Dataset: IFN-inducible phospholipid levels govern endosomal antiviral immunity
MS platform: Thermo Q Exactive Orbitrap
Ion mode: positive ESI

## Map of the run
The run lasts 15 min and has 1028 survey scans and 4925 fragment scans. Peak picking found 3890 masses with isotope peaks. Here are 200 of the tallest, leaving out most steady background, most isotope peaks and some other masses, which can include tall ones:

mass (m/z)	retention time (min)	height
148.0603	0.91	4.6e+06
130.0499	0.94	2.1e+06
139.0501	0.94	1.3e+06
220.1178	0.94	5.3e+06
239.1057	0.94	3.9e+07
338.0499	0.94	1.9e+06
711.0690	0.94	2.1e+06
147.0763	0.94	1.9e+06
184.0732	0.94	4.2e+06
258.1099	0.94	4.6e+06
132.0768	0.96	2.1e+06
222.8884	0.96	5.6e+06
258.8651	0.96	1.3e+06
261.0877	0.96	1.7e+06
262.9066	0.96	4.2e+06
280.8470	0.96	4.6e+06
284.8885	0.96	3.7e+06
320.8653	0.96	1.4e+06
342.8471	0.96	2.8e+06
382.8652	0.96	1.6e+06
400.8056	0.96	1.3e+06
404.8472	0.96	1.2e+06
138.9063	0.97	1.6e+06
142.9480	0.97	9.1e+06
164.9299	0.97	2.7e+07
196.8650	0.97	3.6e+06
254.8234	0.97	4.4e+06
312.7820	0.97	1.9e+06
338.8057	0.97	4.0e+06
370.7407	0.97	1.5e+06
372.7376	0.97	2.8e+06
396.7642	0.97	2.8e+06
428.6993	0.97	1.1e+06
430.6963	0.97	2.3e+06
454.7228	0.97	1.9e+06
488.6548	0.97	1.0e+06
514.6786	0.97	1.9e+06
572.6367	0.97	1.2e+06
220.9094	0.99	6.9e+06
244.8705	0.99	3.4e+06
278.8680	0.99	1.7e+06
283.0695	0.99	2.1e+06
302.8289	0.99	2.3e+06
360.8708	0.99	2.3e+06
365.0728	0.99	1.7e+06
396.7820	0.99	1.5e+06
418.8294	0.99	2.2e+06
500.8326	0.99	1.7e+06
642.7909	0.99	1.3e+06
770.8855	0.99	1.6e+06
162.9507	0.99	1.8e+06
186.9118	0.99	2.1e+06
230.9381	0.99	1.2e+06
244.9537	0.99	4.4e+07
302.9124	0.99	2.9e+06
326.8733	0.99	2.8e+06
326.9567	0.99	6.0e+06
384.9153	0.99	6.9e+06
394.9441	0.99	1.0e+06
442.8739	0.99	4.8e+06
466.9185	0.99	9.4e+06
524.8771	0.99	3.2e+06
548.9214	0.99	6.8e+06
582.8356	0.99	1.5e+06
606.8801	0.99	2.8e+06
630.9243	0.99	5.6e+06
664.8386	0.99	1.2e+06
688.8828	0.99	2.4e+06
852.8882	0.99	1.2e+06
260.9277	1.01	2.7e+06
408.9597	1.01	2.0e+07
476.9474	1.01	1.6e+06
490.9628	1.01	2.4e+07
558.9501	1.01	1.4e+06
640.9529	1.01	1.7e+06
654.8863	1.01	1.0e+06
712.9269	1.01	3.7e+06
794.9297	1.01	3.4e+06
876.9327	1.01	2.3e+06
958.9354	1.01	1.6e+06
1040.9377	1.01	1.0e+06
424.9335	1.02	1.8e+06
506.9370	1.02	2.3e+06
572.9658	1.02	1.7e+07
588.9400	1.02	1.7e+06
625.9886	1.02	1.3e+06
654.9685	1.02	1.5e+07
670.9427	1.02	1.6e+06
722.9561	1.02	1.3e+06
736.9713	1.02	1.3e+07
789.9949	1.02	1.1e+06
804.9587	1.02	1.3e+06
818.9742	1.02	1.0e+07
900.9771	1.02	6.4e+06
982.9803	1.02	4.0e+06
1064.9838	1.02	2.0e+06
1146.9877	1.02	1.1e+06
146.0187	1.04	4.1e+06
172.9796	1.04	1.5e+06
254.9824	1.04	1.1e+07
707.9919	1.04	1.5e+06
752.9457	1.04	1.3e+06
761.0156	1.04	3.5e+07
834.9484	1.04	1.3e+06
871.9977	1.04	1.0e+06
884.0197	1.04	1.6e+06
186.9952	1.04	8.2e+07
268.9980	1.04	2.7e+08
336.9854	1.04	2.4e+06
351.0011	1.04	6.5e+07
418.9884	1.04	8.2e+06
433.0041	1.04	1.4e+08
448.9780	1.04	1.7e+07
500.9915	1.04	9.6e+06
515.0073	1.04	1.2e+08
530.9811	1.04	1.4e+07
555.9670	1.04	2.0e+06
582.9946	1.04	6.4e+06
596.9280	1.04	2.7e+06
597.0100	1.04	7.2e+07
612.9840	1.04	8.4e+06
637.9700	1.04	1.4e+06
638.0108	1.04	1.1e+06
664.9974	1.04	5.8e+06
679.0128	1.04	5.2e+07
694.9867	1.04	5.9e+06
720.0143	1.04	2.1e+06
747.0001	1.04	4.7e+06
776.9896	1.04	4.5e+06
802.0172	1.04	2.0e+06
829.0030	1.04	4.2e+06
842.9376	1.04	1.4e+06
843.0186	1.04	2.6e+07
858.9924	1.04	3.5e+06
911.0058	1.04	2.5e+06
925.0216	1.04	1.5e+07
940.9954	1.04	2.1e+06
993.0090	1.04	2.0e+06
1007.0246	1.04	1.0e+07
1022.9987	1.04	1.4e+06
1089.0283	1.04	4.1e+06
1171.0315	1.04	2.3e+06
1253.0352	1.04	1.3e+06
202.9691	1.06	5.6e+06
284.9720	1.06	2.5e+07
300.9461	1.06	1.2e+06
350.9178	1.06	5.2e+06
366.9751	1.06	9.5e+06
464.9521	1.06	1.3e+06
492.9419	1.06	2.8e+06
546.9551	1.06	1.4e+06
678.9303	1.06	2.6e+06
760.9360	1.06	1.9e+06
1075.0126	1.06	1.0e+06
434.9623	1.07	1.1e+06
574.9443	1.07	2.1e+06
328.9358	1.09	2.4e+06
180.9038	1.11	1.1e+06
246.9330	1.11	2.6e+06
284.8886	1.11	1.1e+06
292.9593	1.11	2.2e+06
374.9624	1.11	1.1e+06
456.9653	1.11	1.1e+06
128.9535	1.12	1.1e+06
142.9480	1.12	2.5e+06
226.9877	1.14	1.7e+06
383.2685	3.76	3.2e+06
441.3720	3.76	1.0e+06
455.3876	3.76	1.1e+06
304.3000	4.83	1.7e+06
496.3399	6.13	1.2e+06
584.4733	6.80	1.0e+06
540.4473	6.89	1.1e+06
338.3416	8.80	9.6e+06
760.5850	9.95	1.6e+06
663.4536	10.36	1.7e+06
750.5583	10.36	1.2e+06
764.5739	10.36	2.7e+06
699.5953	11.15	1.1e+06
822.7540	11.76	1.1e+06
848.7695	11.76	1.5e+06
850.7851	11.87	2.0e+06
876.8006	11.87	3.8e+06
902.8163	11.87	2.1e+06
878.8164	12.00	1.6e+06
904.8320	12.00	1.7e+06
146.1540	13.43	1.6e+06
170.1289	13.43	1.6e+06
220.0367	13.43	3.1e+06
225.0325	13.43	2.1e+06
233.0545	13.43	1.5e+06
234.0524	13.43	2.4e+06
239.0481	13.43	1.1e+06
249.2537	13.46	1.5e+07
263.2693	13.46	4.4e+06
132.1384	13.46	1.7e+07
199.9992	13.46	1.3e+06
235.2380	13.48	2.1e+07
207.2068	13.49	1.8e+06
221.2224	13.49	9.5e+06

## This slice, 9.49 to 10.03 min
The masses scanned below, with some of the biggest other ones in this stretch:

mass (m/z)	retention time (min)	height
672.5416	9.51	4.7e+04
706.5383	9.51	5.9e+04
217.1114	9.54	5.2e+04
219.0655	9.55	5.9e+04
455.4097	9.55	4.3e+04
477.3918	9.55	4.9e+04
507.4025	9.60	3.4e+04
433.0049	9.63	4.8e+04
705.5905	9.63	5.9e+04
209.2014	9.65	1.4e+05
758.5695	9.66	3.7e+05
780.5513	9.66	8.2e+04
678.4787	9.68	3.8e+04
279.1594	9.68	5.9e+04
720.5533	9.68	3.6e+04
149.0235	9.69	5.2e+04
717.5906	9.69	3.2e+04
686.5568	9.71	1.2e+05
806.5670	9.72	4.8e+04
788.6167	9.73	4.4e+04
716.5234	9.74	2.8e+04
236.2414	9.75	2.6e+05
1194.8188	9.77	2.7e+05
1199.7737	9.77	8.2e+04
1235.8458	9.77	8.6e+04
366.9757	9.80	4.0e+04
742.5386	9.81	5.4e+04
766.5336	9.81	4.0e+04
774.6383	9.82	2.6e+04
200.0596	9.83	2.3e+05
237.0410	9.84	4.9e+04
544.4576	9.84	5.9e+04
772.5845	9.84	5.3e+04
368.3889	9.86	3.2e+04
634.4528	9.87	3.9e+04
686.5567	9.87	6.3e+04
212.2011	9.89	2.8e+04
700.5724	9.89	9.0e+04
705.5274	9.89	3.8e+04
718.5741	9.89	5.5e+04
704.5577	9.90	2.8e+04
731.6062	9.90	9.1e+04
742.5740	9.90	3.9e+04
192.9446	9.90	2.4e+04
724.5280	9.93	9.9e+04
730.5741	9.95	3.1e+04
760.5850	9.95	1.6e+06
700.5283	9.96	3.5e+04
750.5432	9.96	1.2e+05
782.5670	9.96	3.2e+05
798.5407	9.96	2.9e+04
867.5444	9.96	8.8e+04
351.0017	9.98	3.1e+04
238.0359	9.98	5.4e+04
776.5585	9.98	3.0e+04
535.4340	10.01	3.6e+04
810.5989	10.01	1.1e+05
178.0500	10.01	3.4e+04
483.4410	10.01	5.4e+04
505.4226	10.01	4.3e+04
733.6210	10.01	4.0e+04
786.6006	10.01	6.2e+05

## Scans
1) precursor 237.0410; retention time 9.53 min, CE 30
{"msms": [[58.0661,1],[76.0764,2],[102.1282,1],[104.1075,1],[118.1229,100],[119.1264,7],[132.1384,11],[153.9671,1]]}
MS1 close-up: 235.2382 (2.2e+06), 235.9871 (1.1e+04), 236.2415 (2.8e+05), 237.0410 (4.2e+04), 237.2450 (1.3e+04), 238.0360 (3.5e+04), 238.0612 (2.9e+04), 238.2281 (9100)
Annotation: Not annotated. The spectrum may be mixed.

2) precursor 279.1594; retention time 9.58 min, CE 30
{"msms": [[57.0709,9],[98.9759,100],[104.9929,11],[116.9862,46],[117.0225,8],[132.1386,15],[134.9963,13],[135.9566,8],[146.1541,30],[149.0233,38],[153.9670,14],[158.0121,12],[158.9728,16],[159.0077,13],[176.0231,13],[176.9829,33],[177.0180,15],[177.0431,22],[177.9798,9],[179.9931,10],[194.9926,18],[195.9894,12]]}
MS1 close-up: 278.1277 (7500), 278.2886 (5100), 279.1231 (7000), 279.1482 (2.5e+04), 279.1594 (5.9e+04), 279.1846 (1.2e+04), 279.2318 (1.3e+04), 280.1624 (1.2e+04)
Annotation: Ion formula C16H23O4+; adduct and structure open. Some main peaks are unassigned, so the spectrum may be mixed. The spectrum may be mixed.

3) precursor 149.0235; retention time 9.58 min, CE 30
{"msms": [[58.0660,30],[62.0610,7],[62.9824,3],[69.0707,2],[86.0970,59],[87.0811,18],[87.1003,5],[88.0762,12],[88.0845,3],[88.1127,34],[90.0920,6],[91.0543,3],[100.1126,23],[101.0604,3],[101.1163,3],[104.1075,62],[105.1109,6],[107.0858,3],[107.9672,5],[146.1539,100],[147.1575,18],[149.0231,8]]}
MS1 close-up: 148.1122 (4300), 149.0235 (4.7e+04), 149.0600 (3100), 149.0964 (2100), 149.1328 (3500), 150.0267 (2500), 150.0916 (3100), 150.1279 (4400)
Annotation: No annotation.

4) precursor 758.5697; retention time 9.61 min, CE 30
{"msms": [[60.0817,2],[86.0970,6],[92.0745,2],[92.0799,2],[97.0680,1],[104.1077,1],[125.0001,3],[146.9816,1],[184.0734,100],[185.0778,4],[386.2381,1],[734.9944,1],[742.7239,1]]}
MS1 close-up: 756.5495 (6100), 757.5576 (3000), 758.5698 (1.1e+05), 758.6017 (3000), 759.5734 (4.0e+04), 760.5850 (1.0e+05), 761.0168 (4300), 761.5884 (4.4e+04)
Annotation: PC 34:2, C42H80NO8P, [M+H]+; phosphatidylcholine by its class-specific fragments.
Peaks: 184.0734 = C5H15NO4P+ | 86.0970 = C5H12N+

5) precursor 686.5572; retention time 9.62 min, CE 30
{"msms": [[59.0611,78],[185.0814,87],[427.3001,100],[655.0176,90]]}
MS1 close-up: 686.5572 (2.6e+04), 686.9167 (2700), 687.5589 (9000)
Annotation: Tentative composition C39H76NO8+. This scan alone may not settle the call. Some main peaks are unassigned, so the spectrum may be mixed.

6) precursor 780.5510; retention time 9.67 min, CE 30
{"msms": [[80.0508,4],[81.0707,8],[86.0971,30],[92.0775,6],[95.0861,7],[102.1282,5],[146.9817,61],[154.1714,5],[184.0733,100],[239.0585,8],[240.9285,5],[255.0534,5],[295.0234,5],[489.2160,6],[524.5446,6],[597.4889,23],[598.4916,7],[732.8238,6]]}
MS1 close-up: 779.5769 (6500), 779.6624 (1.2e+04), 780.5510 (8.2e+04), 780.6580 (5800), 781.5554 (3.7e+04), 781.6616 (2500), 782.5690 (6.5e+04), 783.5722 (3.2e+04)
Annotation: Appears at about the same time as scan 4, and the two masses fit one molecule, C42H80NO8P, as [M+H]+ there and [M+Na]+ here. That would make the ion C42H80NNaO8P+.
Peaks: 146.9817 = C2H5NaO4P+ | 102.1282 = C6H16N+ | 95.0861 = C7H11+ | 86.0971 = C5H12N+ | 81.0707 = C6H9+ | 80.0508 = C5H6N+

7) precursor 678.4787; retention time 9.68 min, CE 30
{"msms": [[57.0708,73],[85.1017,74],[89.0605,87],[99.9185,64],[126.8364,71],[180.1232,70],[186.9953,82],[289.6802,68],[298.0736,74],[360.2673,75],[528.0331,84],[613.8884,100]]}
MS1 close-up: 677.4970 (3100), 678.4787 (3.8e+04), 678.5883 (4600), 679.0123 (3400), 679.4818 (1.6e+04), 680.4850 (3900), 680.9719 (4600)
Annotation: Tentative composition C35H68NO11+. This scan alone may not settle the call.

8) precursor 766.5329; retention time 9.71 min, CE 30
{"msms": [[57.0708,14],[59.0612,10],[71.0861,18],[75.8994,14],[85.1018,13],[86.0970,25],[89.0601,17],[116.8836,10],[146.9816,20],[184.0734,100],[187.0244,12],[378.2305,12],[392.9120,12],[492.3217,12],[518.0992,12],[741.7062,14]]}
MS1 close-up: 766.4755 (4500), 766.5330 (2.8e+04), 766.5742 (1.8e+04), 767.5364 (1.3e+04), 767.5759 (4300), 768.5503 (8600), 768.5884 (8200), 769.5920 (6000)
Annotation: Fragments with one fitting formula: 89.0601 C4H9O2+, 86.0970 C5H12N+, 85.1018 C6H13+, 71.0861 C5H11+. Possible markers: 89.0601 (polyethylene glycol unit).

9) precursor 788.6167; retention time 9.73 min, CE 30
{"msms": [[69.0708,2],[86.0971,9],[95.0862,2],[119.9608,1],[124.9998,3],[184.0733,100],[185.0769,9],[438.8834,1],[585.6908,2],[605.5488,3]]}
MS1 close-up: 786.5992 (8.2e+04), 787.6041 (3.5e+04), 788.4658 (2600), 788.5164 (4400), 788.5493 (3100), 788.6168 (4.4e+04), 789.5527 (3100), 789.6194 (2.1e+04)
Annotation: Lipid: PC 36:1 (C44H86NO8P, [M+H]+). Only the total of carbons and double bonds is known.
Peaks: 184.0733 = C5H15NO4P+ | 86.0971 = C5H12N+

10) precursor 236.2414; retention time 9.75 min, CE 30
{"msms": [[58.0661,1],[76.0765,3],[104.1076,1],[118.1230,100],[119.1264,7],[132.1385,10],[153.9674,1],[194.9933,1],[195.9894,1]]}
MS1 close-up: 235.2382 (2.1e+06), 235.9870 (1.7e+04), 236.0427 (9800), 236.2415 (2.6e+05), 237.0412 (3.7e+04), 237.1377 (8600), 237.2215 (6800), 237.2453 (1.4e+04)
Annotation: No confident match or formula.

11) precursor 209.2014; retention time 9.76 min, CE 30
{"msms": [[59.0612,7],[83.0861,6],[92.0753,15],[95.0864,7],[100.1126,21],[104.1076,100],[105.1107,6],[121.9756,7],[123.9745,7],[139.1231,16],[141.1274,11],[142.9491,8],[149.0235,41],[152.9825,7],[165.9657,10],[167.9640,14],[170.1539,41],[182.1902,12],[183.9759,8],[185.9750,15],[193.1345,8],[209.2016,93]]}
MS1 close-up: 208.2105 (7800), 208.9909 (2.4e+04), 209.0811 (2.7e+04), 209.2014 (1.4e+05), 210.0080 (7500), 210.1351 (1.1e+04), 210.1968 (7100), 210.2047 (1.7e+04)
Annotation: Tentative composition C13H25N2+. The call may need more than this one scan. Some main peaks are unassigned, so the spectrum may be mixed.

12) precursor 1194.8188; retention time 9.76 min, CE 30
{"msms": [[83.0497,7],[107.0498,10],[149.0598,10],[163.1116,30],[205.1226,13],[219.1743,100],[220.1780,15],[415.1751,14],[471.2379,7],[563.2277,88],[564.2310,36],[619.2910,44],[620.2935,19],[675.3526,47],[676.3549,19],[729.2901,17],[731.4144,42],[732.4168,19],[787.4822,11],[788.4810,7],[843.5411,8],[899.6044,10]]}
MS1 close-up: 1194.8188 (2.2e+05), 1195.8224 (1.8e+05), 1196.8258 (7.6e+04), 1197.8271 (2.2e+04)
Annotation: [M+NH4]+ of C73H108O12, probably Antioxidant 1010, CC(C)(C)c1cc(CCC(=O)OCC(COC(=O)CCc2cc(C(C)(C)C)c(O)c(C(C)(C)C)c2)(COC(=O)CCc2cc(C(C)(C)C)c(O)c(C(C)(C)C)c2)COC(=O)CCc2cc(C(C)(C)C)c(O)c(C(C)(C)C)c2)cc(C(C)(C)C)c1O.

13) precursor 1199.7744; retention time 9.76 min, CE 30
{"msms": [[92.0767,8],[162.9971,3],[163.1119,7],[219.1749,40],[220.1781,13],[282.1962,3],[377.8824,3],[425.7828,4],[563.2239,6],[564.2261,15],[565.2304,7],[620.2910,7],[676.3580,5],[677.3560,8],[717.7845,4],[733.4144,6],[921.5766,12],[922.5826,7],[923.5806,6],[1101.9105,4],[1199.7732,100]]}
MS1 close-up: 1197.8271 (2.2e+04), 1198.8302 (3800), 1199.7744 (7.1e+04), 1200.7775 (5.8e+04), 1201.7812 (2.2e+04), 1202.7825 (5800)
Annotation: Appears at about the same time as scan 12, and the two masses fit one molecule, C73H108O12, as [M+NH4]+ there and [M+Na]+ here. Tentatively Antioxidant 1010, CC(C)(C)c1cc(CCC(=O)OCC(COC(=O)CCc2cc(C(C)(C)C)c(O)c(C(C)(C)C)c2)(COC(=O)CCc2cc(C(C)(C)C)c(O)c(C(C)(C)C)c2)COC(=O)CCc2cc(C(C)(C)C)c(O)c(C(C)(C)C)c2)cc(C(C)(C)C)c1O (C73H108O12, [M+Na]+).

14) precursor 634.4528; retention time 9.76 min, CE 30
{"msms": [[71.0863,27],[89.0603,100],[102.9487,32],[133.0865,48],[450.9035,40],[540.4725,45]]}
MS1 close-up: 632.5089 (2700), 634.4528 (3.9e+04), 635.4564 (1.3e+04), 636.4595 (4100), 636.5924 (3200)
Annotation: Tentatively Nonoxynol-9, CCCCCCCCCc1ccc(OCCOCCOCCOCCOCCOCCOCCOCCOCCO)cc1 (C33H60O10, [M+NH4]+). (p = 0.65).
Ranked candidates for C33H60O10 [M+NH4]+: Nonoxynol-9, CCCCCCCCCc1ccc(OCCOCCOCCOCCOCCOCCOCCOCCOCCO)cc1, p=0.65 | none of these, p=0.35
Peaks: 133.0865 = C6H13O3+ | 89.0603 = C4H9O2+ | 71.0863 = C5H11+

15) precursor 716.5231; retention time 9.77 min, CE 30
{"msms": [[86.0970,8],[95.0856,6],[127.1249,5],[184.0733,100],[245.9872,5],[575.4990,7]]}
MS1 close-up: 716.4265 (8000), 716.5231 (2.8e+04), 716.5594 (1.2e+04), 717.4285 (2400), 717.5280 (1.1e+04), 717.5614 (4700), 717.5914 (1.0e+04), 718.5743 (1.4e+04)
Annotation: Ion formula C39H75NO8P+; adduct and structure open. (p = 0.99). Likely class: Glycerophospholipids.
Peaks: 184.0733 = C5H15NO4P+ | 95.0856 = C7H11+ | 86.0970 = C5H12N+

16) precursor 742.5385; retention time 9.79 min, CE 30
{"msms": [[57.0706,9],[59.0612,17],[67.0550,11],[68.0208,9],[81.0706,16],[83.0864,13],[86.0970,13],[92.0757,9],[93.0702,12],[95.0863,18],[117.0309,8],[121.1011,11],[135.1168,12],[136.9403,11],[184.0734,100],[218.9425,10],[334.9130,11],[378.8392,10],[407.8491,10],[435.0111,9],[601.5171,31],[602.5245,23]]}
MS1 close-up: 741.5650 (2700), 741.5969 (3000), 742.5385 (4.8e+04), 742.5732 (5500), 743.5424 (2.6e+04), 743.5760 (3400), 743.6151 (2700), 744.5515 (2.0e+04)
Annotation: Ion formula C41H77NO8P+; adduct and structure open. (p = 0.98). Likely class: Glycerophospholipids.
Peaks: 184.0734 = C5H15NO4P+ | 135.1168 = C10H15+ | 121.1011 = C9H13+ | 95.0863 = C7H11+ | 93.0702 = C7H9+ | 86.0970 = C5H12N+ | 83.0864 = C6H11+ | 81.0706 = C6H9+ | 67.0550 = C5H7+ | 57.0706 = C4H9+

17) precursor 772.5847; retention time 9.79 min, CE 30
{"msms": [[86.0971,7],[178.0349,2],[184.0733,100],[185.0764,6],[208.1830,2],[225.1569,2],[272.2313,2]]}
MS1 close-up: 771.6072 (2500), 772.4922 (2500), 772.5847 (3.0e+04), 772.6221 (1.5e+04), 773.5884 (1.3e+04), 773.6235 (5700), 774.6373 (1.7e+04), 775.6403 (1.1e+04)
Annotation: Ion formula C43H83NO8P+; adduct and structure open. (p = 1.00). Likely class: Glycerophospholipids.
Peaks: 184.0733 = C5H15NO4P+ | 86.0971 = C5H12N+

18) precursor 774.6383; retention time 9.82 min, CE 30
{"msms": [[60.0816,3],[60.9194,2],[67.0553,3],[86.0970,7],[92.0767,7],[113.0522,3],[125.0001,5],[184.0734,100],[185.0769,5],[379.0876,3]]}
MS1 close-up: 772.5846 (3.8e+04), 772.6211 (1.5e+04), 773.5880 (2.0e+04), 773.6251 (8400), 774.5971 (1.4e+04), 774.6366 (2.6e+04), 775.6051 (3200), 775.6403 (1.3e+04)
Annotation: Lipid: PC O-36:1 (C44H88NO7P, [M+H]+).
Peaks: 184.0734 = C5H15NO4P+ | 125.0001 = C2H6O4P+ | 86.0970 = C5H12N+

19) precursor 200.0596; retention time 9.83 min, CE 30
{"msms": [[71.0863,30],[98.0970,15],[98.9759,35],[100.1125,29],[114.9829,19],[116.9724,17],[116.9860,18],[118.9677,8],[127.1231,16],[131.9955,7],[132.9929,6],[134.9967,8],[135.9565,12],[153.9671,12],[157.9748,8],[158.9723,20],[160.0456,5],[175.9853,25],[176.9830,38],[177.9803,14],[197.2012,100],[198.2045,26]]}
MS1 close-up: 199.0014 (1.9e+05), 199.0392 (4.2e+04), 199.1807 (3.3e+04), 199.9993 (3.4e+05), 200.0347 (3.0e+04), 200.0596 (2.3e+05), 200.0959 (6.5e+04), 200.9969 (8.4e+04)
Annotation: Not annotated. The spectrum may be mixed.

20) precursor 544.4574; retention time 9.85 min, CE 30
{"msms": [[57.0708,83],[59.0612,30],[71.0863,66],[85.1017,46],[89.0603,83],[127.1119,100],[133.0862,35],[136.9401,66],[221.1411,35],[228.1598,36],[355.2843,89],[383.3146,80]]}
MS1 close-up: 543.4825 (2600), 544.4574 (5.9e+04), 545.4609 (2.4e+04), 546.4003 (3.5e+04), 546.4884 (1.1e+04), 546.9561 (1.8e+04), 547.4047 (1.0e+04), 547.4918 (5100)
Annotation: Ion formula C31H62NO6+; adduct and structure open. (p = 1.00). Likely class: Glycerolipids.
Peaks: 228.1598 = C12H22NO3+ | 127.1119 = C8H15O+ | 85.1017 = C6H13+ | 71.0863 = C5H11+ | 57.0708 = C4H9+

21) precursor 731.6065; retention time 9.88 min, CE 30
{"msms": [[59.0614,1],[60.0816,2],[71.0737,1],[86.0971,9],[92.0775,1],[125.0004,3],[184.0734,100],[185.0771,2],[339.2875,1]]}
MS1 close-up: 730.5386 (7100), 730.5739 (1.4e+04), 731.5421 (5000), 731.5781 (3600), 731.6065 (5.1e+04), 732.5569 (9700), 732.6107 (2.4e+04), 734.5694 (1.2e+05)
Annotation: Lipid: SM 36:1;O2 (C41H83N2O6P, [M+H]+). Sum composition; the individual chains are not resolved.
Peaks: 184.0734 = C5H15NO4P+ | 86.0971 = C5H12N+

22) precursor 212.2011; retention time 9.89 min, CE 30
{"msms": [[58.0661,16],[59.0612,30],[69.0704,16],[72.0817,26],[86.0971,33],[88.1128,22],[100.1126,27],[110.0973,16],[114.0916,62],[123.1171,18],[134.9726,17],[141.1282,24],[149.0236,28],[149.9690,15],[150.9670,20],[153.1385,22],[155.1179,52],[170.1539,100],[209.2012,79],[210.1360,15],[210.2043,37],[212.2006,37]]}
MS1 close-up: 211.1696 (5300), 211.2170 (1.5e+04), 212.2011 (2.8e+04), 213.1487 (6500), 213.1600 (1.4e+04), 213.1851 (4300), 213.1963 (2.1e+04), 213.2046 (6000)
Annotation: Likely formula C13H25NO ([M+H]+, ion C13H26NO+).

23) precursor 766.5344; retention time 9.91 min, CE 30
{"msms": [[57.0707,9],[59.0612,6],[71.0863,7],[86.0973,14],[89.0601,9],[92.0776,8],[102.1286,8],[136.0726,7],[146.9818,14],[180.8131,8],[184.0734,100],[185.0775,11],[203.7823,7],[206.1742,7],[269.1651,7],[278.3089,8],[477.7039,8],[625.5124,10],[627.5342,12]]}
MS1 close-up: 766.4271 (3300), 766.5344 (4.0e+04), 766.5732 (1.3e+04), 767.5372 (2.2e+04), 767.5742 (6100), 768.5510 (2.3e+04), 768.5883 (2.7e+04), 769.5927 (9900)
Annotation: Fragments with one fitting formula: 102.1286 C6H16N+, 89.0601 C4H9O2+, 71.0863 C5H11+.

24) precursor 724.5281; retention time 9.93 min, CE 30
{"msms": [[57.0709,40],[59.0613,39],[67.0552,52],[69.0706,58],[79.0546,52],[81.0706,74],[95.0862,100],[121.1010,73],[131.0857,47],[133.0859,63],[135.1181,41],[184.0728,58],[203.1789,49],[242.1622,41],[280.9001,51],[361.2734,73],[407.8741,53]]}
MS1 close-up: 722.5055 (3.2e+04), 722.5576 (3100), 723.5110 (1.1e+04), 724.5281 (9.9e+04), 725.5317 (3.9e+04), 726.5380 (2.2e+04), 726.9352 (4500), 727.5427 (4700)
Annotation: Tentative composition C41H75NO7P+. (p = 0.53).
Peaks: 135.1181 = C10H15+ | 131.0857 = C10H11+ | 121.1010 = C9H13+ | 95.0862 = C7H11+ | 81.0706 = C6H9+ | 79.0546 = C6H7+ | 69.0706 = C5H9+ | 67.0552 = C5H7+ | 57.0709 = C4H9+

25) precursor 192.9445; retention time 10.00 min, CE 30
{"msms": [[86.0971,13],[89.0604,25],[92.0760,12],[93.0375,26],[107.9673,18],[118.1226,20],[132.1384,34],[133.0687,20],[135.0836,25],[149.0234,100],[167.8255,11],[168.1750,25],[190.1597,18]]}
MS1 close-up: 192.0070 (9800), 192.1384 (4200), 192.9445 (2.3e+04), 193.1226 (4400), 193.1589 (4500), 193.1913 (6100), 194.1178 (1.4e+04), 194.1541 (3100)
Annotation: No annotation.

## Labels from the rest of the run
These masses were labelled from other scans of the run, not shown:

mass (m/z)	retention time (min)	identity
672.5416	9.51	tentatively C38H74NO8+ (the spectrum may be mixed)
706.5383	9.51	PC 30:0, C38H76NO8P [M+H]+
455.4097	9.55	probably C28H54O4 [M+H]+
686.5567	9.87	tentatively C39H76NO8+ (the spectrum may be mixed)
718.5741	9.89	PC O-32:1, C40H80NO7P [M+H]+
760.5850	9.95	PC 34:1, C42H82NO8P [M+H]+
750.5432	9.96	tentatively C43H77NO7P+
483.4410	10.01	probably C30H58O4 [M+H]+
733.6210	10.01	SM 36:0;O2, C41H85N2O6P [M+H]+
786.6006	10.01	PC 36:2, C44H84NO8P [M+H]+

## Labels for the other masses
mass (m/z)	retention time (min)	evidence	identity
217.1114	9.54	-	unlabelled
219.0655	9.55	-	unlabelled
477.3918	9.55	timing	probably [M+Na]+ of the molecule that gives 455.4097 (C28H54O4)
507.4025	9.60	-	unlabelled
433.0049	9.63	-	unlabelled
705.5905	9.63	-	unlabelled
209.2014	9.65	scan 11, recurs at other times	tentatively C13H25N2+ (the spectrum may be mixed) (perhaps background, or a peak's tail)
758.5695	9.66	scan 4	PC 34:2, C42H80NO8P [M+H]+
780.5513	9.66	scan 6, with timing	probably [M+Na]+ of the molecule that gives 758.5695 (PC 34:2)
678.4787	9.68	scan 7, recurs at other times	tentatively C35H68NO11+ (perhaps background, or a peak's tail)
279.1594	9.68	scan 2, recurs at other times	probably C16H23O4+ (the spectrum may be mixed) (perhaps background, or a peak's tail)
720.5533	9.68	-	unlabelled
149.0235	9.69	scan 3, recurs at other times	unlabelled (perhaps background, or a peak's tail)
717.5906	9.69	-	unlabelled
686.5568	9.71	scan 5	tentatively C39H76NO8+ (the spectrum may be mixed)
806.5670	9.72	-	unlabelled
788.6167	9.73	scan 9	PC 36:1, C44H86NO8P [M+H]+
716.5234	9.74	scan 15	C39H75NO8P+
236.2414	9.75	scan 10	unlabelled
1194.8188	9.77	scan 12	likely Antioxidant 1010, C73H108O12 [M+NH4]+, usually a lab contaminant
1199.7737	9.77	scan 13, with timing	probably [M+Na]+ of the molecule that gives 1194.8188 (likely Antioxidant 1010), usually a lab contaminant
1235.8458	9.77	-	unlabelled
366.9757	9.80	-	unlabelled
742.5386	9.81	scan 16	C41H77NO8P+
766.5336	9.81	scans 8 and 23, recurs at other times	unlabelled (perhaps background, or a peak's tail)
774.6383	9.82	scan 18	PC O-36:1, C44H88NO7P [M+H]+
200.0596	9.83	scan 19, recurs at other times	unlabelled (perhaps background, or a peak's tail)
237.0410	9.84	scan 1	unlabelled
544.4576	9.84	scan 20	C31H62NO6+
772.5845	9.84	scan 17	C43H83NO8P+
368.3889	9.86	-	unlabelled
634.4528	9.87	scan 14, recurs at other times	tentatively Nonoxynol-9, C33H60O10 [M+NH4]+, usually a lab contaminant (perhaps background, or a peak's tail)
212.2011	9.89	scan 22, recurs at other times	probably C13H25NO [M+H]+ (perhaps background, or a peak's tail)
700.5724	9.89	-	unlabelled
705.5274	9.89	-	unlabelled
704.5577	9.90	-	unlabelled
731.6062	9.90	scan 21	SM 36:1;O2, C41H83N2O6P [M+H]+
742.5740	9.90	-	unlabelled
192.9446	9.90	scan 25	unlabelled
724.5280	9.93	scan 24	tentatively C41H75NO7P+
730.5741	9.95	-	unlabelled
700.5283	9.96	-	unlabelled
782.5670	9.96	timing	probably [M+Na]+ of the molecule that gives 760.5850 (PC 34:1)
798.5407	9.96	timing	probably [M+K]+ of the molecule that gives 760.5850 (PC 34:1)
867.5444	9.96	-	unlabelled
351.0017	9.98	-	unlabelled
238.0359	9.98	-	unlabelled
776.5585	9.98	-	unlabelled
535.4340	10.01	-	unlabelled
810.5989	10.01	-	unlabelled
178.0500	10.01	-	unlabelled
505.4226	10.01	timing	probably [M+Na]+ of the molecule that gives 483.4410 (C30H58O4)

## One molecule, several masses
- At 9.55 min, 2 masses probably come from one molecule, C28H54O4: 455.4097 [M+H]+ and 477.3918 [M+Na]+.
- At 9.66 min, 2 masses probably come from one molecule, PC 34:2 (C42H80NO8P): 758.5695 [M+H]+ and 780.5513 [M+Na]+.
- At 9.77 min, 2 masses probably come from one molecule, likely Antioxidant 1010 (C73H108O12), usually a lab contaminant: 1194.8188 [M+NH4]+ and 1199.7737 [M+Na]+.
- At 9.95 min, 3 masses probably come from one molecule, PC 34:1 (C42H82NO8P): 760.5850 [M+H]+, 782.5670 [M+Na]+ and 798.5407 [M+K]+.
- At 10.01 min, 2 masses probably come from one molecule, C30H58O4: 483.4410 [M+H]+ and 505.4226 [M+Na]+.